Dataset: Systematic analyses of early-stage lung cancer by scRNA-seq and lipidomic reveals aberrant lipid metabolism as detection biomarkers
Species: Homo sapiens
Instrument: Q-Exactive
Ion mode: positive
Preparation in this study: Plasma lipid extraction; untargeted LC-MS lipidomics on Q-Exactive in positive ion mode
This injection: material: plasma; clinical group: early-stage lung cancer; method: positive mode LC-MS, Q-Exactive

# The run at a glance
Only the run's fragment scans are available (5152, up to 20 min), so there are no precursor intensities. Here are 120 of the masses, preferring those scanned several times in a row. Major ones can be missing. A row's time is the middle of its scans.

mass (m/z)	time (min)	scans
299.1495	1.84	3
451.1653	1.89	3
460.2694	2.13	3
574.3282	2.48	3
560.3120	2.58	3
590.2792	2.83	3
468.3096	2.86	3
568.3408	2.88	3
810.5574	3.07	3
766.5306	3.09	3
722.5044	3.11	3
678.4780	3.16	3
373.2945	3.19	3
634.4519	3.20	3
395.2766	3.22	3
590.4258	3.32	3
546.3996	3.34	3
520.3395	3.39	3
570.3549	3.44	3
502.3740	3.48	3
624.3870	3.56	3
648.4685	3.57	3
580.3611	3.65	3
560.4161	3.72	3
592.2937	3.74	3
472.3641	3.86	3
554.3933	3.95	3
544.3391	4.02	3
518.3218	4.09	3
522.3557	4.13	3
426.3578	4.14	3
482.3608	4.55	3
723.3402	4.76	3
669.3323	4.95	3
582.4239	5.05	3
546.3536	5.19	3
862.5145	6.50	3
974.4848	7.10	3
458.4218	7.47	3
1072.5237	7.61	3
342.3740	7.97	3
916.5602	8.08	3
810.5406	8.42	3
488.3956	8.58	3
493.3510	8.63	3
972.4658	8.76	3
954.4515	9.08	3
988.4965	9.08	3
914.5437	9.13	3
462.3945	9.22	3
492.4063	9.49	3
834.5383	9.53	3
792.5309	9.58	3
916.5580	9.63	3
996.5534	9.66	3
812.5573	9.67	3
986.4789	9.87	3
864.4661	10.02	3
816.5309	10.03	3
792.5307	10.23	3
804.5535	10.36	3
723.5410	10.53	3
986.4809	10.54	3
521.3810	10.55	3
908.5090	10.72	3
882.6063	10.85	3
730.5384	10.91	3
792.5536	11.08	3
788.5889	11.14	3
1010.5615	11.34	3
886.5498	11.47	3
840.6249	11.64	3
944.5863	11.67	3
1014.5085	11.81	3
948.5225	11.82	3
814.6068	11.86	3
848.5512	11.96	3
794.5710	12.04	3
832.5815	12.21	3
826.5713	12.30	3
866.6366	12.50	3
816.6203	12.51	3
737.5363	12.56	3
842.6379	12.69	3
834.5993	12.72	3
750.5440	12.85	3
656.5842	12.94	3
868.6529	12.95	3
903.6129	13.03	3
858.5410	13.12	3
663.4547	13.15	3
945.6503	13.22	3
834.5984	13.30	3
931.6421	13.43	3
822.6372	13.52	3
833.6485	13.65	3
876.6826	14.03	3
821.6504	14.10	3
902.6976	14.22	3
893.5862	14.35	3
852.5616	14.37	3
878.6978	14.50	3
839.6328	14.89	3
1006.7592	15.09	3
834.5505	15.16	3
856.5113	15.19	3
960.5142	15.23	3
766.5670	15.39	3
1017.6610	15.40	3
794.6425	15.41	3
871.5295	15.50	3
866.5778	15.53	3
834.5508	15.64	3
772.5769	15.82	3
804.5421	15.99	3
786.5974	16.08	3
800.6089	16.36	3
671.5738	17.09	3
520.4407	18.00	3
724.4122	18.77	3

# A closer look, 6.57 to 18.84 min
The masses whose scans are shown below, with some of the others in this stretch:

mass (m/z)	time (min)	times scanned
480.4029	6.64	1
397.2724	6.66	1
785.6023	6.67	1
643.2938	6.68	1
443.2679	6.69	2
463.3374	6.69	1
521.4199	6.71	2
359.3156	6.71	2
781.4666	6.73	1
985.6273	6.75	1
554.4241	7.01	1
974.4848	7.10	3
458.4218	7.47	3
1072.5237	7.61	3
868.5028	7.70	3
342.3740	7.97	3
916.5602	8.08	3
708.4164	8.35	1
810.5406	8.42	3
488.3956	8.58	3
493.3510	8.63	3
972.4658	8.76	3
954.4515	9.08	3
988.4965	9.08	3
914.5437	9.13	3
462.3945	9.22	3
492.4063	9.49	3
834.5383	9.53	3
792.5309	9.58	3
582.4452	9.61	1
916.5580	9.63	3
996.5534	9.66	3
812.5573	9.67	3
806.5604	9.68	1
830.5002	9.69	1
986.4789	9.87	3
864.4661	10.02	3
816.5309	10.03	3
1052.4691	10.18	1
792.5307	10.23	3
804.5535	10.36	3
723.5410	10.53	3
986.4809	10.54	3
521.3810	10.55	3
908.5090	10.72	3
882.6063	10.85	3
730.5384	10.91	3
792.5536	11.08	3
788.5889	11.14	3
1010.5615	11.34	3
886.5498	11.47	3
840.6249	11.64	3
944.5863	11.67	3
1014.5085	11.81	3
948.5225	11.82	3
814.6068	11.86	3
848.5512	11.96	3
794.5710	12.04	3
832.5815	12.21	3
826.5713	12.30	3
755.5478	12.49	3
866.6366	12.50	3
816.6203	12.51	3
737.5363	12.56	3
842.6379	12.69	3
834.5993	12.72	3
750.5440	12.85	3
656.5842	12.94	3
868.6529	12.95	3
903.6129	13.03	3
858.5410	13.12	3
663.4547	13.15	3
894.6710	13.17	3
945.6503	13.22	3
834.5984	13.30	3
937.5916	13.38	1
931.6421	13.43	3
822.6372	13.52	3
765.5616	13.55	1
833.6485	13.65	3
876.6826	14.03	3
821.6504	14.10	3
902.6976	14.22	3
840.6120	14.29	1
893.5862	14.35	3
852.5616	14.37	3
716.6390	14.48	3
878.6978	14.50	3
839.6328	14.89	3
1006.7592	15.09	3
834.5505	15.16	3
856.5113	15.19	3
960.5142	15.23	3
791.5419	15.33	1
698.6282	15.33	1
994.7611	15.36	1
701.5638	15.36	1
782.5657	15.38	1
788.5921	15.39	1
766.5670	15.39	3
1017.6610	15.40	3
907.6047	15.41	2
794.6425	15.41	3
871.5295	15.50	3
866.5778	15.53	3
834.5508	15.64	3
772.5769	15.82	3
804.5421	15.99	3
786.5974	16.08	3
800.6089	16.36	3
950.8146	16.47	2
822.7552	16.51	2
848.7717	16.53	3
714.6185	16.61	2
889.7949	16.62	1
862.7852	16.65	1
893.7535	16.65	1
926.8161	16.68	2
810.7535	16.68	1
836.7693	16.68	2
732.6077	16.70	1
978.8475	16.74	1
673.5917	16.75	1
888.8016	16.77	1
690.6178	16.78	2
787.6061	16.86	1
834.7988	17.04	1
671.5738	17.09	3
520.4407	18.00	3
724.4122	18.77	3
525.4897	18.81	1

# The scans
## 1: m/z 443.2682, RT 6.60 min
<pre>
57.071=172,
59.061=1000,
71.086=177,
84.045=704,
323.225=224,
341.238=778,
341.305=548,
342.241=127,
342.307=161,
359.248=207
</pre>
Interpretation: Low-mass fragments fit 84.045 C4H6NO+, 71.086 C5H11+, 59.061 C2H7N2+, 57.071 C4H9+. Candidate ion formulas, none certain: C21H39N4O4S+, score 0.18.

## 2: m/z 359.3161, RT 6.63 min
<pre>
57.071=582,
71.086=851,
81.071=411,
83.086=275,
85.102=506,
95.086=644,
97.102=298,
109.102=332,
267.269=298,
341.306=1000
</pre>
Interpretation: MG 18:0, C21H42O4, [M+H]+ (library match). Class: monoacylglycerol.
Peak formulas, by exact mass: 341.306 C21H41O3+ (H2O lost); 267.269 C18H35O+ (C3H8O3 lost); 109.102 C8H13+; 97.102 C7H13+; 95.086 C7H11+; 85.102 C6H13+; 83.086 C6H11+; 81.071 C6H9+; 71.086 C5H11+; 57.071 C4H9+

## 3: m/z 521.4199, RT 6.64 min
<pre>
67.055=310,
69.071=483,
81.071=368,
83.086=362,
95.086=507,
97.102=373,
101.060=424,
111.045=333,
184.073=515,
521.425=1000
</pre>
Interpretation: Low-mass fragments fit 97.102 C7H13+, 95.086 C7H11+, 83.086 C6H11+, 81.071 C6H9+, 69.071 C5H9+, 67.055 C5H7+.

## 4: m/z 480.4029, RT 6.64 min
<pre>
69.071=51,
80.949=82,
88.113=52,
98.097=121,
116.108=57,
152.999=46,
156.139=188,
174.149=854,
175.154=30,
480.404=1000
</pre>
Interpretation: Tentative composition C27H55NNaO4+.
Peak formulas, by exact mass: 480.404 precursor; 174.149 C9H20NO2+; 156.139 C9H18NO+; 116.108 C6H14NO+; 98.097 C6H12N+; 88.113 C5H14N+; 69.071 C5H9+

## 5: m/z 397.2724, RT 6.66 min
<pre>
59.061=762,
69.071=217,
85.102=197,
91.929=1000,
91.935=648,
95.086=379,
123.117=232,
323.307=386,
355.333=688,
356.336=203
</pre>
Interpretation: Appears at about the same time as scan 2, and together they fit one molecule, C21H42O4, as [M+H]+ there and [M+K]+ here. The ion is then C21H42KO4+.

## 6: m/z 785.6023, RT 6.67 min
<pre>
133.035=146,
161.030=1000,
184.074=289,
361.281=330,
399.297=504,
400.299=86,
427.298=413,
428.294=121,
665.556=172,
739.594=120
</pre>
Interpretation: No annotation.

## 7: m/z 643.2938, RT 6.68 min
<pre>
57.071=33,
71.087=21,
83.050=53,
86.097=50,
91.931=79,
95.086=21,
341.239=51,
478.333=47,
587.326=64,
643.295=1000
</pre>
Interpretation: Low-mass fragments fit 95.086 C7H11+, 86.097 C5H12N+, 71.087 C5H11+, 57.071 C4H9+.

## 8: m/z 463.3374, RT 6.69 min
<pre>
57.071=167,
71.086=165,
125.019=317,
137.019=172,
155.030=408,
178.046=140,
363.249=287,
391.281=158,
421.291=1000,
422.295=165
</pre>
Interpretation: Precursor loses C3H6 to 421.291. Low-mass fragments fit 71.086 C5H11+, 57.071 C4H9+.

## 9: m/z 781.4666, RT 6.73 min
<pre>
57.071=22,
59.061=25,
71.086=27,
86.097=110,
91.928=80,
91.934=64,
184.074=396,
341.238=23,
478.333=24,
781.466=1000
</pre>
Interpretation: Low-mass fragments fit 86.097 C5H12N+, 71.086 C5H11+, 59.061 C2H7N2+, 57.071 C4H9+.

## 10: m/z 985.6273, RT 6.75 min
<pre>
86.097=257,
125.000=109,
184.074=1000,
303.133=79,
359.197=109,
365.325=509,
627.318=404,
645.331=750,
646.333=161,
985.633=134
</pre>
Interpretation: Low-mass fragments fit 86.097 C5H12N+.

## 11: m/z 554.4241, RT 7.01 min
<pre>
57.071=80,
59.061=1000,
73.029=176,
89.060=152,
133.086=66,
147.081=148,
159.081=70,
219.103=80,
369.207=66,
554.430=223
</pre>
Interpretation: Low-mass fragments fit 89.060 C4H9O2+, 73.029 C3H5O2+, 59.061 C2H7N2+, 57.071 C4H9+.

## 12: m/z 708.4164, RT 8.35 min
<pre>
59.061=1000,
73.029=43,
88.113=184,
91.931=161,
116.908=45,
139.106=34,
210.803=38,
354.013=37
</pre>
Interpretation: Low-mass fragments fit 88.113 C5H14N+, 59.061 C2H7N2+.

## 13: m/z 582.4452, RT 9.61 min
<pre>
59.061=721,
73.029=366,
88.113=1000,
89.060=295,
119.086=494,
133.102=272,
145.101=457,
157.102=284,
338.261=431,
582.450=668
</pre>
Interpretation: Low-mass fragments fit 157.102 C12H13+, 133.102 C10H13+, 119.086 C9H11+, 89.060 C4H9O2+, 88.113 C5H14N+, 73.029 C3H5O2+, 59.061 C2H7N2+.

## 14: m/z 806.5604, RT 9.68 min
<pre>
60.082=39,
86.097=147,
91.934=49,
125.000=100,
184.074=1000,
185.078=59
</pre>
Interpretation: Probably PC 38:7, C46H78NO8P, as [M+H]+. The selected precursor is its M+2 isotope peak.

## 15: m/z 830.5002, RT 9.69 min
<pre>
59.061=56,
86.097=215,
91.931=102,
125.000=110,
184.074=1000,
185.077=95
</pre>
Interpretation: Low-mass fragments fit 86.097 C5H12N+, 59.061 C2H7N2+.

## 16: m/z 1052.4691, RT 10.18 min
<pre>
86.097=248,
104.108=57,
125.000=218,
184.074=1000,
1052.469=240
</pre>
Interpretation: Low-mass fragments fit 104.108 C5H14NO+, 86.097 C5H12N+.

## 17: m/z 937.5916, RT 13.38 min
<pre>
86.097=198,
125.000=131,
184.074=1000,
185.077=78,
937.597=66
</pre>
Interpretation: Tentative composition C50H86N2O12P+. Likely class: Glycerophospholipids.
Peak formulas, by exact mass: 937.597 precursor; 125.000 C2H6O4P+; 86.097 C5H12N+

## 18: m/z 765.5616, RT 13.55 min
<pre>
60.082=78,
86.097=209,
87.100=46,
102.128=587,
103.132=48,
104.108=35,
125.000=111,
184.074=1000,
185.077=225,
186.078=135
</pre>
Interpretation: Low-mass fragments fit 102.128 C6H16N+, 86.097 C5H12N+, 60.082 C3H10N+.

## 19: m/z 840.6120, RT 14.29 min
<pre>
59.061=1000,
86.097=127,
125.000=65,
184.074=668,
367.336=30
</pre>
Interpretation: Low-mass fragments fit 86.097 C5H12N+, 59.061 C2H7N2+.

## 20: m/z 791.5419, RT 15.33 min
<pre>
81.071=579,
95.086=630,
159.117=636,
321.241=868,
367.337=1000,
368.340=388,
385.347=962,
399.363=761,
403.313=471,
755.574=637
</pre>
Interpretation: Low-mass fragments fit 95.086 C7H11+, 81.071 C6H9+.

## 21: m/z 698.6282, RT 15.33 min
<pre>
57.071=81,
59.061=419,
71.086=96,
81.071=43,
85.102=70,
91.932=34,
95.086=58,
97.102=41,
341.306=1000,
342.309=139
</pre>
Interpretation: Tentative composition C42H84NO6+.
Peak formulas, by exact mass: 341.306 C21H41O3+; 97.102 C7H13+; 95.086 C7H11+; 85.102 C6H13+; 81.071 C6H9+; 71.086 C5H11+; 57.071 C4H9+

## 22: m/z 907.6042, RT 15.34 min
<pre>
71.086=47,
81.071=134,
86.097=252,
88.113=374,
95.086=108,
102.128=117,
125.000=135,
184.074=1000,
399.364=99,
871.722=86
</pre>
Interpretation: Low-mass fragments fit 102.128 C6H16N+, 95.086 C7H11+, 88.113 C5H14N+, 86.097 C5H12N+, 81.071 C6H9+.

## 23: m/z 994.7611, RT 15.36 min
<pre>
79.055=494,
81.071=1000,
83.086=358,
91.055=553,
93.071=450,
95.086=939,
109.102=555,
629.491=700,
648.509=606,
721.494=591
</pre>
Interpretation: Low-mass fragments fit 109.102 C8H13+, 95.086 C7H11+, 93.071 C7H9+, 91.055 C7H7+, 83.086 C6H11+, 81.071 C6H9+, 79.055 C6H7+.

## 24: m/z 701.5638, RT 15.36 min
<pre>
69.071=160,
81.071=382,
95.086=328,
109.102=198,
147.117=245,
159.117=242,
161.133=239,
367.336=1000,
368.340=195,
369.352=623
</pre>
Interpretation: Low-mass fragments fit 109.102 C8H13+, 95.086 C7H11+, 81.071 C6H9+, 69.071 C5H9+.

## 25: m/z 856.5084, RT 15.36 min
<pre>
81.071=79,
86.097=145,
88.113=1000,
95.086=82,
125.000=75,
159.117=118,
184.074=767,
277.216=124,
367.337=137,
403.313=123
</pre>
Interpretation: Low-mass fragments fit 95.086 C7H11+, 88.113 C5H14N+, 86.097 C5H12N+, 81.071 C6H9+.

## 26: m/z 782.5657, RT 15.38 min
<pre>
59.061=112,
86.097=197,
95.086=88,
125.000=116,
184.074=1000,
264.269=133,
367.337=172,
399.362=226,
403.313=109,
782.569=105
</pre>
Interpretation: C44H81NO8P+; most likely C44H82NO9P as [M+H-H2O]+. No structure assigned. Likely class: Glycerophospholipids.
Peak formulas, by exact mass: 782.569 precursor; 399.362 C28H47O+; 367.337 C27H43+; 264.269 C18H34N+; 125.000 C2H6O4P+; 95.086 C7H11+; 86.097 C5H12N+

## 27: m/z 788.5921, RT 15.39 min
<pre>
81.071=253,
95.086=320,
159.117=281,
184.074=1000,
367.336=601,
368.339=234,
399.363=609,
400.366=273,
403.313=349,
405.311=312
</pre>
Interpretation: Low-mass fragments fit 95.086 C7H11+, 81.071 C6H9+.

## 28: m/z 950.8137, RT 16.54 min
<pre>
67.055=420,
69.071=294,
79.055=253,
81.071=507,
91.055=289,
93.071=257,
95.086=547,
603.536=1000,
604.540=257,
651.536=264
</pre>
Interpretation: [M+NH4]+ of TG 58:7, C61H104O6 (rule-based lipid annotation).
Peak formulas, by exact mass: 651.536 C43H71O4+; 603.536 C39H71O4+; 95.086 C7H11+; 93.071 C7H9+; 91.055 C7H7+; 81.071 C6H9+; 79.055 C6H7+; 69.071 C5H9+; 67.055 C5H7+

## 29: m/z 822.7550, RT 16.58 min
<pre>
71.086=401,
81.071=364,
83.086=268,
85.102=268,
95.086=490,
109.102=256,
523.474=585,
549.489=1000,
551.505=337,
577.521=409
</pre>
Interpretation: triacylglycerol; TG 48:1; C51H96O6; [M+NH4]+.
Peak formulas, by exact mass: 577.521 C37H69O4+; 551.505 C35H67O4+; 549.489 C35H65O4+; 523.474 C33H63O4+; 109.102 C8H13+; 95.086 C7H11+; 85.102 C6H13+; 83.086 C6H11+; 81.071 C6H9+; 71.086 C5H11+

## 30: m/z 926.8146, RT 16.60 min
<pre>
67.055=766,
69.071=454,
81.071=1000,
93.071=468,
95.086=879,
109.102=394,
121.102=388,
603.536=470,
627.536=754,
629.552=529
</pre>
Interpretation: Composition C59H108NO6+; not identified further. Likely class: Glycerolipids.
Peak formulas, by exact mass: 629.552 C41H73O4+; 627.536 C41H71O4+; 603.536 C39H71O4+; 121.102 C9H13+; 109.102 C8H13+; 95.086 C7H11+; 93.071 C7H9+; 81.071 C6H9+; 69.071 C5H9+; 67.055 C5H7+

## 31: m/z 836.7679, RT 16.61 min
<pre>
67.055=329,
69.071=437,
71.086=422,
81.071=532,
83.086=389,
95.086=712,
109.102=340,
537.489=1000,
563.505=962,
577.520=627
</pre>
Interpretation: Lipid: TG 49:1 (C52H98O6, [M+NH4]+).
Peak formulas, by exact mass: 577.520 C37H69O4+; 563.505 C36H67O4+; 537.489 C34H65O4+; 109.102 C8H13+; 95.086 C7H11+; 83.086 C6H11+; 81.071 C6H9+; 71.086 C5H11+; 69.071 C5H9+; 67.055 C5H7+

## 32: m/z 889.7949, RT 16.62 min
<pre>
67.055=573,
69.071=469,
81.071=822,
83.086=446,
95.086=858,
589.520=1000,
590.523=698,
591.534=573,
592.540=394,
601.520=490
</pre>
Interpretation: Composition C55H105N2O6+; not identified further. Another ion of the same compound would help confirm this.
Peak formulas, by exact mass: 95.086 C7H11+; 83.086 C6H11+; 81.071 C6H9+; 69.071 C5H9+; 67.055 C5H7+

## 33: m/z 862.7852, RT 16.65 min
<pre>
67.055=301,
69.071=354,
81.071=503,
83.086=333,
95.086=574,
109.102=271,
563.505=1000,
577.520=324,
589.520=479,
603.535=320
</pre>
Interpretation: Level 3: TG 51:2 | C54H100O6 | [M+NH4]+.
Peak formulas, by exact mass: 603.535 C39H71O4+; 589.520 C38H69O4+; 577.520 C37H69O4+; 563.505 C36H67O4+; 109.102 C8H13+; 95.086 C7H11+; 83.086 C6H11+; 81.071 C6H9+; 69.071 C5H9+; 67.055 C5H7+

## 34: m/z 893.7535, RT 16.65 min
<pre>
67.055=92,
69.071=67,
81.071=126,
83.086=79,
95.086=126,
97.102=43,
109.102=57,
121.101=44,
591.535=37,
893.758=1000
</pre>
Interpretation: Tentative composition C56H102NaO6+.
Peak formulas, by exact mass: 893.758 precursor; 121.101 C9H13+; 109.102 C8H13+; 97.102 C7H13+; 95.086 C7H11+; 83.086 C6H11+; 81.071 C6H9+; 69.071 C5H9+; 67.055 C5H7+

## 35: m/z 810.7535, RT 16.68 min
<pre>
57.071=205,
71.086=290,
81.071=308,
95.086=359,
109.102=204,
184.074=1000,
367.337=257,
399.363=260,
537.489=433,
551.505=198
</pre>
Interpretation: The ion is best explained as C50H100NO6+.
Peak formulas, by exact mass: 551.505 C35H67O4+; 537.489 C34H65O4+; 399.363 C28H47O+; 367.337 C27H43+; 109.102 C8H13+; 95.086 C7H11+; 81.071 C6H9+; 71.086 C5H11+; 57.071 C4H9+

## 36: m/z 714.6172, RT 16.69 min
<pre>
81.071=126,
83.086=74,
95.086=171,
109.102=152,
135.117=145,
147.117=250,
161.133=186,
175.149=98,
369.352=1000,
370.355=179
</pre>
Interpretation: Lipid: CE 22:6 (C49H76O2, [M+NH4]+).
Peak formulas, by exact mass: 369.352 C27H45+; 175.149 C13H19+; 161.133 C12H17+; 147.117 C11H15+; 135.117 C10H15+; 109.102 C8H13+; 95.086 C7H11+; 83.086 C6H11+; 81.071 C6H9+

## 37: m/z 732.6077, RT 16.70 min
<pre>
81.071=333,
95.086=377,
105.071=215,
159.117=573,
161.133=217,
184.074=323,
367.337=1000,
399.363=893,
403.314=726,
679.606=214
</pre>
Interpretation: Low-mass fragments fit 105.071 C8H9+, 95.086 C7H11+, 81.071 C6H9+.

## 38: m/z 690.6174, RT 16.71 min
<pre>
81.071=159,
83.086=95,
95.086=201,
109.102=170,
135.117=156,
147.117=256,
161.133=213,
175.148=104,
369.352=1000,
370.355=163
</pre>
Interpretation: cholesteryl ester; CE 20:4; C47H76O2; [M+NH4]+.
Peak formulas, by exact mass: 369.352 C27H45+; 175.148 C13H19+; 161.133 C12H17+; 147.117 C11H15+; 135.117 C10H15+; 109.102 C8H13+; 95.086 C7H11+; 83.086 C6H11+; 81.071 C6H9+

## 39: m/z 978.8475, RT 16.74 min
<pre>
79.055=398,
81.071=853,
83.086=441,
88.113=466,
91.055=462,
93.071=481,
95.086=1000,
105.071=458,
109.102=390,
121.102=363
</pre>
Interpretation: Composition C63H112NO6+; not identified further. Likely class: Glycerolipids.
Peak formulas, by exact mass: 121.102 C9H13+; 109.102 C8H13+; 105.071 C8H9+; 95.086 C7H11+; 93.071 C7H9+; 91.055 C7H7+; 83.086 C6H11+; 81.071 C6H9+; 79.055 C6H7+

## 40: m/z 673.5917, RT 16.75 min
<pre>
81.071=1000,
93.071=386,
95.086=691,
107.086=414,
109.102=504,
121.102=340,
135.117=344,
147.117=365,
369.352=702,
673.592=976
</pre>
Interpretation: Elutes with scan 38, and the two masses fit one molecule, C47H76O2, as [M+NH4]+ there and [M+H]+ here. Probably CE 20:4, C47H76O2, as [M+H]+.
Peak formulas, by exact mass: 673.592 precursor; 369.352 C27H45+; 147.117 C11H15+; 135.117 C10H15+; 121.102 C9H13+; 109.102 C8H13+; 107.086 C8H11+; 95.086 C7H11+; 93.071 C7H9+; 81.071 C6H9+

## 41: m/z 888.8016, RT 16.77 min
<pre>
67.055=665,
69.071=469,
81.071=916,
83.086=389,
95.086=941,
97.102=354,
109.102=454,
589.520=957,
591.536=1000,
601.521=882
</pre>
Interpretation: Composition C56H106NO6+; not identified further. Likely class: Glycerolipids.
Peak formulas, by exact mass: 601.521 C39H69O4+; 591.536 C38H71O4+; 589.520 C38H69O4+; 109.102 C8H13+; 97.102 C7H13+; 95.086 C7H11+; 83.086 C6H11+; 81.071 C6H9+; 69.071 C5H9+; 67.055 C5H7+

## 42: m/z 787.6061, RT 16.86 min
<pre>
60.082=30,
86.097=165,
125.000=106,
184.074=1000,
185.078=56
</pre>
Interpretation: Tentative composition C44H85NO8P+. Likely class: Glycerophospholipids. The selected precursor is its M+1 isotope peak.

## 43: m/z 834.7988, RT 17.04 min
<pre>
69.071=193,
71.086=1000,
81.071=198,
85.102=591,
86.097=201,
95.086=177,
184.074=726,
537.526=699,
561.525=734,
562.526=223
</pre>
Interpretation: Low-mass fragments fit 95.086 C7H11+, 86.097 C5H12N+, 85.102 C6H13+, 81.071 C6H9+, 71.086 C5H11+, 69.071 C5H9+.

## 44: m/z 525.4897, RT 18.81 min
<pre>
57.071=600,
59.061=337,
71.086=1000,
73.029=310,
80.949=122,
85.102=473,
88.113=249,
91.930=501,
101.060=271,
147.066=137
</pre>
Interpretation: Tentative composition C33H65O4+. Likely class: Fatty Acyls. A better scan would help confirm this.
Peak formulas, by exact mass: 147.066 C6H11O4+; 101.060 C5H9O2+; 85.102 C6H13+; 73.029 C3H5O2+; 71.086 C5H11+; 57.071 C4H9+

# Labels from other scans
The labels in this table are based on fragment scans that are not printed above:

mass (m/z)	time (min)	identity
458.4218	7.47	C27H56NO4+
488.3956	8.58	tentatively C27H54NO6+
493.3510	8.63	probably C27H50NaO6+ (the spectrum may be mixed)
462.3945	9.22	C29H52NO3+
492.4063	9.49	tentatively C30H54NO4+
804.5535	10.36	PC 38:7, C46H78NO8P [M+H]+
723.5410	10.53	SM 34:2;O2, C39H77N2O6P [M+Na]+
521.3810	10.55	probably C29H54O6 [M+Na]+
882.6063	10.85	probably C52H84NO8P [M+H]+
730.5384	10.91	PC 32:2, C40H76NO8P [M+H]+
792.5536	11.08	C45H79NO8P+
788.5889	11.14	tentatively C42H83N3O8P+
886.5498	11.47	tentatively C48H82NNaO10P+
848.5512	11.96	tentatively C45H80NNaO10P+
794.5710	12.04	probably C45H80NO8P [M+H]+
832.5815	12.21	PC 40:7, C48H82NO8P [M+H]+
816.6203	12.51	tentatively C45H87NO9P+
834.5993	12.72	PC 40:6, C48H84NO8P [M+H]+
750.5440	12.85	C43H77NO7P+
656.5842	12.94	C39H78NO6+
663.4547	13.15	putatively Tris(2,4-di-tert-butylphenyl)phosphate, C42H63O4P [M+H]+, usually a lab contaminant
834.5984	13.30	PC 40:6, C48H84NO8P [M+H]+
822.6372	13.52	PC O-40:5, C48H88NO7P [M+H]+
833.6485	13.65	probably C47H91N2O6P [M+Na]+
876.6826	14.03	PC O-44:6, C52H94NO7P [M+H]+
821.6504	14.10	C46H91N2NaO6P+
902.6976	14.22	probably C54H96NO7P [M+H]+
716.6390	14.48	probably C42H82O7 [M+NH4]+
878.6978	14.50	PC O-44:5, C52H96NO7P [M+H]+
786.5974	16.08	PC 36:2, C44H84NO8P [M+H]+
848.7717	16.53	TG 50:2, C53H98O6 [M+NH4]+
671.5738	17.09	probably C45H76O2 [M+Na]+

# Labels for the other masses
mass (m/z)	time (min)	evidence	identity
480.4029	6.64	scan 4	tentatively C27H55NNaO4+
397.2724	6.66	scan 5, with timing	probably [M+K]+ of the molecule that gives 359.3156 (putatively MG 18:0)
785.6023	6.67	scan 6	not assigned
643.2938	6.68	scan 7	not assigned
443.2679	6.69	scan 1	not assigned
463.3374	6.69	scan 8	not assigned
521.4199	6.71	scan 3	not assigned
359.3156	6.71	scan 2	putatively MG 18:0, C21H42O4 [M+H]+
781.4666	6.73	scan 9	not assigned
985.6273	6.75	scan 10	not assigned
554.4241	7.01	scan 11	not assigned
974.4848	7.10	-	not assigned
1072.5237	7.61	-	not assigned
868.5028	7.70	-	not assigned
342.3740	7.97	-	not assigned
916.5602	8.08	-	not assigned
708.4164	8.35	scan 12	not assigned
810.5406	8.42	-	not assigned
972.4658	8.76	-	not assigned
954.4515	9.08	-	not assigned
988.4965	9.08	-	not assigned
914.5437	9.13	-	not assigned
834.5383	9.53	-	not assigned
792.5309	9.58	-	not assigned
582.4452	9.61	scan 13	not assigned
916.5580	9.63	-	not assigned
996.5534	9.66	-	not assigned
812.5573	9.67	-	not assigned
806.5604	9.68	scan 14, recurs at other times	perhaps an isotope peak of C46H79NO8P+ (perhaps background, or a peak's tail)
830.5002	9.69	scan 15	not assigned
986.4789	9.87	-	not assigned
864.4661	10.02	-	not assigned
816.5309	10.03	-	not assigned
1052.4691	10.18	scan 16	not assigned
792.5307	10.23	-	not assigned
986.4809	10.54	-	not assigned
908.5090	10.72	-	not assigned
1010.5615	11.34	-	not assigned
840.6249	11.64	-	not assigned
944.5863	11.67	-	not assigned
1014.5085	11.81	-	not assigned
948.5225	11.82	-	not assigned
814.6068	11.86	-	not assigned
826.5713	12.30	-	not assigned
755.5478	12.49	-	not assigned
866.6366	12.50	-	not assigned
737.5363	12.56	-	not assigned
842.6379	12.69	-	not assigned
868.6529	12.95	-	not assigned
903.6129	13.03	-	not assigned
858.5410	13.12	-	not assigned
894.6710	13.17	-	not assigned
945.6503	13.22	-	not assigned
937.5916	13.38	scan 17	tentatively C50H86N2O12P+
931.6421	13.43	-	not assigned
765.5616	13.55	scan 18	not assigned
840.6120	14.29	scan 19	not assigned
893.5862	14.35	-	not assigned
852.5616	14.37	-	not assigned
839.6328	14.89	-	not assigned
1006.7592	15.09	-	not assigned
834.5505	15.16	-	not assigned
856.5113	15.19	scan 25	not assigned
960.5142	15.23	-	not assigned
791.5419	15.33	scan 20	not assigned
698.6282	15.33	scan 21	tentatively C42H84NO6+
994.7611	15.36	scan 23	not assigned
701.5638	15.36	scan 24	not assigned
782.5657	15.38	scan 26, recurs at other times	probably C44H82NO9P [M+H-H2O]+ (perhaps background, or a peak's tail)
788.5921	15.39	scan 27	not assigned
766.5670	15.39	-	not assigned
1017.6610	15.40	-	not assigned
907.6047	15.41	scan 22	not assigned
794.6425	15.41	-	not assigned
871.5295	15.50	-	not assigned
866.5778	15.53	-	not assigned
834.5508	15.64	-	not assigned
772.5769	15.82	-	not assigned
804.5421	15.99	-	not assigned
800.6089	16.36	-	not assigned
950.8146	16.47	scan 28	TG 58:7, C61H104O6 [M+NH4]+
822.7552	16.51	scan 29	TG 48:1, C51H96O6 [M+NH4]+
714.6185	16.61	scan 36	CE 22:6, C49H76O2 [M+NH4]+
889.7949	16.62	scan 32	probably C55H105N2O6+
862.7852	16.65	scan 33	TG 51:2, C54H100O6 [M+NH4]+
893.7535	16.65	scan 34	tentatively C56H102NaO6+
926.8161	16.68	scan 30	C59H108NO6+
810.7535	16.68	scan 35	C50H100NO6+
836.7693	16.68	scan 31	TG 49:1, C52H98O6 [M+NH4]+
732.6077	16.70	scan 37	not assigned
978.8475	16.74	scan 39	C63H112NO6+
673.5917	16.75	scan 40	likely CE 20:4, C47H76O2 [M+H]+
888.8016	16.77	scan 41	C56H106NO6+
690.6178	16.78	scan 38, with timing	probably [M+NH4]+ of the molecule that gives 673.5917 (likely CE 20:4)
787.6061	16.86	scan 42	perhaps an isotope peak of C44H85NO8P+
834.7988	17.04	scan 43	not assigned
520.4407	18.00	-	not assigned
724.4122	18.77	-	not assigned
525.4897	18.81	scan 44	tentatively C33H65O4+

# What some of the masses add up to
- At 6.71 min, 2 masses probably come from one molecule, putatively MG 18:0 (C21H42O4): 359.3156 [M+H]+ and 397.2724 [M+K]+.
- At 16.75 min, 2 masses probably come from one molecule, likely CE 20:4 (C47H76O2): 673.5917 [M+H]+ and 690.6178 [M+NH4]+.